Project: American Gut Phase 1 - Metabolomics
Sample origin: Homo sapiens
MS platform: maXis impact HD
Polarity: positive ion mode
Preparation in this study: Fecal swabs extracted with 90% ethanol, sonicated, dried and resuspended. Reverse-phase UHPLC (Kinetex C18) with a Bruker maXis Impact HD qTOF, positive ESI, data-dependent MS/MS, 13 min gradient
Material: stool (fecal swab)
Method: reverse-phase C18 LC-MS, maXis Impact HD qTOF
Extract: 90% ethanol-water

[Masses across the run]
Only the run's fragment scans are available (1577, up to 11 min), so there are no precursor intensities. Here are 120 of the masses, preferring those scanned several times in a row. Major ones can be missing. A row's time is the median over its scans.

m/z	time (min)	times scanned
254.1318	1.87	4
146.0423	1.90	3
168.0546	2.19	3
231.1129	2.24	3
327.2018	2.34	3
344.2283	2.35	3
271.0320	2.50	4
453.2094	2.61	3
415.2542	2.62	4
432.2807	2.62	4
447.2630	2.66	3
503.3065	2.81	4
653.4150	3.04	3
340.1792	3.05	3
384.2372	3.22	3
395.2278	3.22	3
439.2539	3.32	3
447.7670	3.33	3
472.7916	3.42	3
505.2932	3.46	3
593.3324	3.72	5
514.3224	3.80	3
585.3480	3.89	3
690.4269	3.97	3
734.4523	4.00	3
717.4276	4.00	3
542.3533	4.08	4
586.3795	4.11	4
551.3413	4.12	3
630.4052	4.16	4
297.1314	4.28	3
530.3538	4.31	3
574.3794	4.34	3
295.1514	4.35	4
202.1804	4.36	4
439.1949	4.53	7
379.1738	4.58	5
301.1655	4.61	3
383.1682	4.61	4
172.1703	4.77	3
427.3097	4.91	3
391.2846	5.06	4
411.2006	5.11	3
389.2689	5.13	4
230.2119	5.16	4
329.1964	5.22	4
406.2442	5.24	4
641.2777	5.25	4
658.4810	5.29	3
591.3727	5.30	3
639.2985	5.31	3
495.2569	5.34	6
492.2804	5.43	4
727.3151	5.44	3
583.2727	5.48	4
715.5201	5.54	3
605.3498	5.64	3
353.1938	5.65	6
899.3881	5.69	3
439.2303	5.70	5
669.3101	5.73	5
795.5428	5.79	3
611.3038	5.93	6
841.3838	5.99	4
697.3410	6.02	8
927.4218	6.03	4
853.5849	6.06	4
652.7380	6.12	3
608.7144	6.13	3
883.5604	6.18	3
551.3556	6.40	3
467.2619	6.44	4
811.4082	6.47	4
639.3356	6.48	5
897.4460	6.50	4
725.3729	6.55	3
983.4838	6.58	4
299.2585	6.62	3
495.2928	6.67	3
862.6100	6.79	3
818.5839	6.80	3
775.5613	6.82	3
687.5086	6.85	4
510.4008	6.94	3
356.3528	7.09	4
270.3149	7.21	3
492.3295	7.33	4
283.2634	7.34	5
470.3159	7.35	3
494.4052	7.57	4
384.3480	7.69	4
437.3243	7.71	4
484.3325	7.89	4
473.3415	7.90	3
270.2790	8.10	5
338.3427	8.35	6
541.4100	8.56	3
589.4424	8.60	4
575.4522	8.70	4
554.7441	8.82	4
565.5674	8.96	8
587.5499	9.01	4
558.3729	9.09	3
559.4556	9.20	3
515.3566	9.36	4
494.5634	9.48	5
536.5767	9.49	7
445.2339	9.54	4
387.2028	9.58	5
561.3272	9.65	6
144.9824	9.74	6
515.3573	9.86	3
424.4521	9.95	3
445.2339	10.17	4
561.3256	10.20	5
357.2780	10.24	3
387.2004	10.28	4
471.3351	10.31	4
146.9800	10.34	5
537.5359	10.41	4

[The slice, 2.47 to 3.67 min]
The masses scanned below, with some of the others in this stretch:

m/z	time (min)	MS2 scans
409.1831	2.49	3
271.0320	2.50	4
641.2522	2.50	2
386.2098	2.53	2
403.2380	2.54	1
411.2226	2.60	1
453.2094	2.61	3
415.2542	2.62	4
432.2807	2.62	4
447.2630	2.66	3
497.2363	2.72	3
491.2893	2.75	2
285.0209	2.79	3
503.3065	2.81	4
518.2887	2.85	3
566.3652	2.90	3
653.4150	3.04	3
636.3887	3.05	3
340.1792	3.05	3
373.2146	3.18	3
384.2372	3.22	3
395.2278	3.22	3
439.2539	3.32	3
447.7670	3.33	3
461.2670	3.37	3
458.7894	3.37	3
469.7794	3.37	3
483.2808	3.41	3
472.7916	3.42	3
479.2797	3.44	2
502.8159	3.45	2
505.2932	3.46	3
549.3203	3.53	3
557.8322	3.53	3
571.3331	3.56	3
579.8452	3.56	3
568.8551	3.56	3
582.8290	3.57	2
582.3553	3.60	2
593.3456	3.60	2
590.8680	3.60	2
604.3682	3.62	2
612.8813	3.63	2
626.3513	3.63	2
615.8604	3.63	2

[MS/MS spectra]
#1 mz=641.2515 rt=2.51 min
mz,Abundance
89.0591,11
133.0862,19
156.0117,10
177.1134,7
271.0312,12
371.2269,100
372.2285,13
By mass alone: 89.0591 C4H9O2+. No confident formula. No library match.

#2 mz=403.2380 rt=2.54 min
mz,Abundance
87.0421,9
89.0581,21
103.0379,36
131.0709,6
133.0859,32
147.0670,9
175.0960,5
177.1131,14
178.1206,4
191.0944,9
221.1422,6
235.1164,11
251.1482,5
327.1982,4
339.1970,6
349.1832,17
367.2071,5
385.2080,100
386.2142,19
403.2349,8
Likely magnesium adduct ion: MgC14H36N4O6Na+.

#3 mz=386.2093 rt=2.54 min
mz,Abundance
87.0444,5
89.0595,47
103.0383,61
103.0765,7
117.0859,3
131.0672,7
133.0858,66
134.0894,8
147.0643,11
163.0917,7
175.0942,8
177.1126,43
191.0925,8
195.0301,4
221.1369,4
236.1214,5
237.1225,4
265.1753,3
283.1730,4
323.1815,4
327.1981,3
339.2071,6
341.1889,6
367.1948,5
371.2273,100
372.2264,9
Likely magnesium adduct ion: MgC13H34N2O9+.

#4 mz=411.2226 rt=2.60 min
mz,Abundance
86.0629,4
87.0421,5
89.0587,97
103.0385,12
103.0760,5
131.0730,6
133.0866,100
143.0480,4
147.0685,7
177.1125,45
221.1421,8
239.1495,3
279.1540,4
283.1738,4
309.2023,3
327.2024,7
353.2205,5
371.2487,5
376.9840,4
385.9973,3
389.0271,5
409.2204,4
Ion formula probably C18H35O10+. This scan alone may not settle the call.
Peak formulas, by exact mass: 89.0587 C4H9O2+; 103.0385 C4H7O3+; 103.0760 C5H11O2+; 177.1125 C8H17O4+; 283.1738 C12H27O7+ (C6H8O3 lost); 327.2024 C14H31O8+ (C4H4O2 lost)

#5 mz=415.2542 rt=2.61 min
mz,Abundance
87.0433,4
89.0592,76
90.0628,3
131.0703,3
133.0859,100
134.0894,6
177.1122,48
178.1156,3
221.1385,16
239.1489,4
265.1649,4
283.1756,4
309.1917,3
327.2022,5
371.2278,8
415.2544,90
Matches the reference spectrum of Nonaethylene glycol. Formula C18H38O10, ion [M+H]+, structure O(CCOCCO)CCOCCOCCOCCOCCOCCOCCO. Class: Organic oxygen compounds / Organooxygen compounds.
Peak formulas, by exact mass: 87.0433 C4H7O2+; 89.0592 C4H9O2+; 131.0703 C6H11O3+; 177.1122 C8H17O4+; 221.1385 C10H21O5+ (C8H18O5 lost); 239.1489 C10H23O6+ (C8H16O4 lost); 265.1649 C12H25O6+ (C6H14O4 lost); 283.1756 C12H27O7+ (C6H12O3 lost); 309.1917 C14H29O7+ (C4H10O3 lost); 327.2022 C14H31O8+ (C4H8O2 lost); 371.2278 C16H35O9+ (C2H4O lost); 415.2544 C18H39O10+ precursor

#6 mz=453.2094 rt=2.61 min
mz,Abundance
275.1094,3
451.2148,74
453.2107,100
Comes out with scan 5, and the two masses fit one molecule, C18H38O10, as [M+H]+ there and [M+K]+ here. That would make the ion C18H38KO10+.

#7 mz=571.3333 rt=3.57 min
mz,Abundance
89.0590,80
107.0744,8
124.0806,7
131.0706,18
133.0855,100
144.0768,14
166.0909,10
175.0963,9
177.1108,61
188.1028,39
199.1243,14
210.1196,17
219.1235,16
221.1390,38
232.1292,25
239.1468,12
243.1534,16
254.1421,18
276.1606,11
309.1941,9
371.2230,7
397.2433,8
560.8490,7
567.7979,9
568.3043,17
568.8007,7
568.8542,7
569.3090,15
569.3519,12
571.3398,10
Ion formula probably C26H51O13+. Another ion of the same compound would help confirm this.
Peak formulas, by exact mass: 89.0590 C4H9O2+; 131.0706 C6H11O3+; 175.0963 C8H15O4+; 177.1108 C8H17O4+; 219.1235 C10H19O5+; 221.1390 C10H21O5+; 397.2433 C18H37O9+ (C8H14O4 lost)

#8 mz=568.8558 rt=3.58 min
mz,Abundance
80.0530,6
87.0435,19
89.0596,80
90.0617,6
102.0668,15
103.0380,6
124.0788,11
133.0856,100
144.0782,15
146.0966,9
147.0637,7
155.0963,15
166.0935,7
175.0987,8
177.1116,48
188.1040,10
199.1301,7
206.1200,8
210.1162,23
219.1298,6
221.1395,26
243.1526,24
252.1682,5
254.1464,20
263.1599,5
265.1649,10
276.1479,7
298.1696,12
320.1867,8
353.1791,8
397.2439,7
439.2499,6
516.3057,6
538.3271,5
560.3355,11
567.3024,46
By mass alone: 146.0966 C10H12N+, 103.0380 C4H7O3+, 89.0596 C4H9O2+, 87.0435 C4H7O2+. No confident formula. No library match.

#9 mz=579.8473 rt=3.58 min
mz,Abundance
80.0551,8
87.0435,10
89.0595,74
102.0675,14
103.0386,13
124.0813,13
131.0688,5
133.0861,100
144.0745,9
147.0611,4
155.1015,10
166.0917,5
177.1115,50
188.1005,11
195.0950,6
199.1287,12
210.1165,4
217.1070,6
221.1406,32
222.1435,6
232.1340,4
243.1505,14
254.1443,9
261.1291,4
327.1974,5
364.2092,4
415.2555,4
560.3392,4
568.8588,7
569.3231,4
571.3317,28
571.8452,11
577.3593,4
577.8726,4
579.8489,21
By mass alone: 103.0386 C4H7O3+, 89.0595 C4H9O2+, 87.0435 C4H7O2+. No confident formula. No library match.

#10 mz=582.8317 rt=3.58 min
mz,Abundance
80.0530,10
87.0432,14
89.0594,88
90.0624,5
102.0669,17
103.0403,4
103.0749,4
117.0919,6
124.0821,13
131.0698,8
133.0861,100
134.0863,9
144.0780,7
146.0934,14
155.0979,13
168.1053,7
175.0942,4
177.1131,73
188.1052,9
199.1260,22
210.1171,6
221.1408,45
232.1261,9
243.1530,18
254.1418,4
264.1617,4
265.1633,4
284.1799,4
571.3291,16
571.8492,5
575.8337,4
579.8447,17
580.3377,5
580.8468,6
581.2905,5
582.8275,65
By mass alone: 89.0594 C4H9O2+, 87.0432 C4H7O2+. No confident formula. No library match.

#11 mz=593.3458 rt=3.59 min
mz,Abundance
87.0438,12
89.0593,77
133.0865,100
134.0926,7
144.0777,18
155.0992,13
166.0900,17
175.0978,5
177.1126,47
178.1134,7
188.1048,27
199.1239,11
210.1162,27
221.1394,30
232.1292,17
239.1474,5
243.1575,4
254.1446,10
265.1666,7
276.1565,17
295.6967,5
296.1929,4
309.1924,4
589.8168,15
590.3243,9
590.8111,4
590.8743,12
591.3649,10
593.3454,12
By mass alone: 89.0593 C4H9O2+, 87.0438 C4H7O2+. No confident formula. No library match.

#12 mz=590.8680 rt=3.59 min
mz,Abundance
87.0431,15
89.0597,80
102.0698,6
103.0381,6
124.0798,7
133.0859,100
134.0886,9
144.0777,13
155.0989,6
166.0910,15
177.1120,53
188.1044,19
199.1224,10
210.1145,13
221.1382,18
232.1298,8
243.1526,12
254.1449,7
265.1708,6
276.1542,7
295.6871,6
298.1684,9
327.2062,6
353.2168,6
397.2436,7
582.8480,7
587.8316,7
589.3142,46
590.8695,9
By mass alone: 103.0381 C4H7O3+, 89.0597 C4H9O2+, 87.0431 C4H7O2+. No confident formula. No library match.

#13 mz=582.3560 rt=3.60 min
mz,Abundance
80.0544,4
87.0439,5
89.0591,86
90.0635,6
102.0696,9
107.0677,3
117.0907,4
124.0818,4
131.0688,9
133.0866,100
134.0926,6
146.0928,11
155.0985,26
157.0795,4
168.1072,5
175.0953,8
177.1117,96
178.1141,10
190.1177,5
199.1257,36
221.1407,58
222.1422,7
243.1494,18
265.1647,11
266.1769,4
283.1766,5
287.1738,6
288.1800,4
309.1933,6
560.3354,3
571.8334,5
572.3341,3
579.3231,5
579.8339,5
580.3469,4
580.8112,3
By mass alone: 89.0591 C4H9O2+, 87.0439 C4H7O2+. No confident formula. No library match.

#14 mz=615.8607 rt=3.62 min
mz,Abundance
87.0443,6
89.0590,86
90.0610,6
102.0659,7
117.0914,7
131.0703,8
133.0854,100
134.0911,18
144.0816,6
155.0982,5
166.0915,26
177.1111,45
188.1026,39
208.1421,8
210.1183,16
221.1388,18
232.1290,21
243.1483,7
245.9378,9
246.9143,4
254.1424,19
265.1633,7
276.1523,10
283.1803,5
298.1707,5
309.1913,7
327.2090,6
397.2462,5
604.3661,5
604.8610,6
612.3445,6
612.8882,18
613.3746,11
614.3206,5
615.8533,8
By mass alone: 131.0703 C6H11O3+, 117.0914 C6H13O2+, 89.0590 C4H9O2+, 87.0443 C4H7O2+. No confident formula. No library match.

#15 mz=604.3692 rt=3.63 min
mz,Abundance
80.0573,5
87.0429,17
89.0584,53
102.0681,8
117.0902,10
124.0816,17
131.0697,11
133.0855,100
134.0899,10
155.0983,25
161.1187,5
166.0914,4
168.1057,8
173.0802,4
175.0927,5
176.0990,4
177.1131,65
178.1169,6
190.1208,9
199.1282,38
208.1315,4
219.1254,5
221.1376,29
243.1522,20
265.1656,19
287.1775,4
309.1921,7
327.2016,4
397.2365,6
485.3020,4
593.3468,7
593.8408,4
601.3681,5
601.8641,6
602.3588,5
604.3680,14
Composition C30H54NO11+; not identified further. This scan alone may not settle the call.

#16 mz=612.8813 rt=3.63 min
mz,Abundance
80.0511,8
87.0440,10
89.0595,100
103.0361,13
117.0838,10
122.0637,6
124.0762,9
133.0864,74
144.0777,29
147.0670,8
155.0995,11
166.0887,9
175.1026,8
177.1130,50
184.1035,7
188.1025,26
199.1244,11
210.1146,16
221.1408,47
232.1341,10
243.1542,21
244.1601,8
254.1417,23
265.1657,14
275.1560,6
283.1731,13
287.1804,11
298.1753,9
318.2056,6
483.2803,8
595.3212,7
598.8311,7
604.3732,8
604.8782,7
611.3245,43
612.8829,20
By mass alone: 124.0762 C7H10NO+, 89.0595 C4H9O2+, 87.0440 C4H7O2+. No confident formula. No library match.

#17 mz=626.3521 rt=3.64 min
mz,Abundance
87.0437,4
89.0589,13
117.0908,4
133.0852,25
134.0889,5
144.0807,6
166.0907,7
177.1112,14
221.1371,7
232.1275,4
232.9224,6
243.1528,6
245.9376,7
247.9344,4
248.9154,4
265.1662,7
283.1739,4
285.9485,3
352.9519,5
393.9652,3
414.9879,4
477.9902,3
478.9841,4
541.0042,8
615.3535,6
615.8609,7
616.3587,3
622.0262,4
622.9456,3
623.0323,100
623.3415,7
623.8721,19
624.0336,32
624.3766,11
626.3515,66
Ion formula probably C30H53NNaO11+. Another ion of the same compound would help confirm this. Much of the strong signal is not assigned to this ion.

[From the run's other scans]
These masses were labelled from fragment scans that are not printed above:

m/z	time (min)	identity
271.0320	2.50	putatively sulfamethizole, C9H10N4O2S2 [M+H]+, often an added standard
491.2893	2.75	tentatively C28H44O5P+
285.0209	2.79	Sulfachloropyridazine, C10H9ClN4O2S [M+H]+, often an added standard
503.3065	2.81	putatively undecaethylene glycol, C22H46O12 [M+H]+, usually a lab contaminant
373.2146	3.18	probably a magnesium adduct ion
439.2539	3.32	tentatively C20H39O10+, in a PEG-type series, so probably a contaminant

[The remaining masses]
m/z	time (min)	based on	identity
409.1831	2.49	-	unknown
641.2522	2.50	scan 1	unknown
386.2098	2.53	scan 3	probably a magnesium adduct ion, in a PEG-type series, so probably a contaminant
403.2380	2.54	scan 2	probably a magnesium adduct ion
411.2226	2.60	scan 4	tentatively C18H35O10+
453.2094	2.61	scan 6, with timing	probably [M+K]+ of the molecule that gives 415.2542 (putatively Nonaethylene glycol), usually a lab contaminant
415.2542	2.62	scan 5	putatively Nonaethylene glycol, C18H38O10 [M+H]+, usually a lab contaminant
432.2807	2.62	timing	probably [M+NH4]+ of the molecule that gives 415.2542 (putatively Nonaethylene glycol), usually a lab contaminant
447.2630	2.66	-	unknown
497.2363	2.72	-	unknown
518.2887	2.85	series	probably an ethoxylated polymer, one of a series 44.026 Da apart in neutral mass
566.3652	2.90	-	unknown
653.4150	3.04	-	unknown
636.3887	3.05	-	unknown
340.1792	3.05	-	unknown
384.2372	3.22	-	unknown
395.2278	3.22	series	probably an ethoxylated polymer, one of a series 44.026 Da apart in neutral mass
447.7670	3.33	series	probably an ethoxylated polymer, one of a series 44.026 Da apart in neutral mass
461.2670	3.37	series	probably an ethoxylated polymer, one of a series 44.026 Da apart in neutral mass
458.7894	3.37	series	probably an ethoxylated polymer, one of a series 44.026 Da apart in neutral mass
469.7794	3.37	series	probably an ethoxylated polymer, one of a series 44.026 Da apart in neutral mass
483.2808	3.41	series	probably an ethoxylated polymer, one of a series 44.026 Da apart in neutral mass
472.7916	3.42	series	probably an ethoxylated polymer, one of a series 44.026 Da apart in neutral mass
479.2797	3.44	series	probably an ethoxylated polymer, one of a series 44.026 Da apart in neutral mass
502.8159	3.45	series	probably an ethoxylated polymer, one of a series 44.026 Da apart in neutral mass
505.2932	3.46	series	probably an ethoxylated polymer, one of a series 44.026 Da apart in neutral mass
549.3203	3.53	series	probably an ethoxylated polymer, one of a series 44.026 Da apart in neutral mass
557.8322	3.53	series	probably an ethoxylated polymer, one of a series 44.026 Da apart in neutral mass
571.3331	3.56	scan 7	tentatively C26H51O13+, in a PEG-type series, so probably a contaminant
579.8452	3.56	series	probably an ethoxylated polymer, one of a series 44.026 Da apart in neutral mass
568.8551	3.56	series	probably an ethoxylated polymer, one of a series 44.026 Da apart in neutral mass
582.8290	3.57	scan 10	unknown
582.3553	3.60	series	probably an ethoxylated polymer, one of a series 44.026 Da apart in neutral mass
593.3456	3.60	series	probably an ethoxylated polymer, one of a series 44.026 Da apart in neutral mass
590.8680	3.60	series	probably an ethoxylated polymer, one of a series 44.026 Da apart in neutral mass
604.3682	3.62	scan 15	probably C30H54NO11+, in a PEG-type series, so probably a contaminant
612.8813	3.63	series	probably an ethoxylated polymer, one of a series 44.026 Da apart in neutral mass
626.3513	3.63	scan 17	tentatively C30H53NNaO11+ (the spectrum may be mixed)
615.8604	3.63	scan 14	unknown

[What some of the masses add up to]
- At 2.62 min, 3 masses probably come from one molecule, putatively Nonaethylene glycol (C18H38O10), usually a lab contaminant: 415.2542 [M+H]+, 432.2807 [M+NH4]+ and 453.2094 [M+K]+.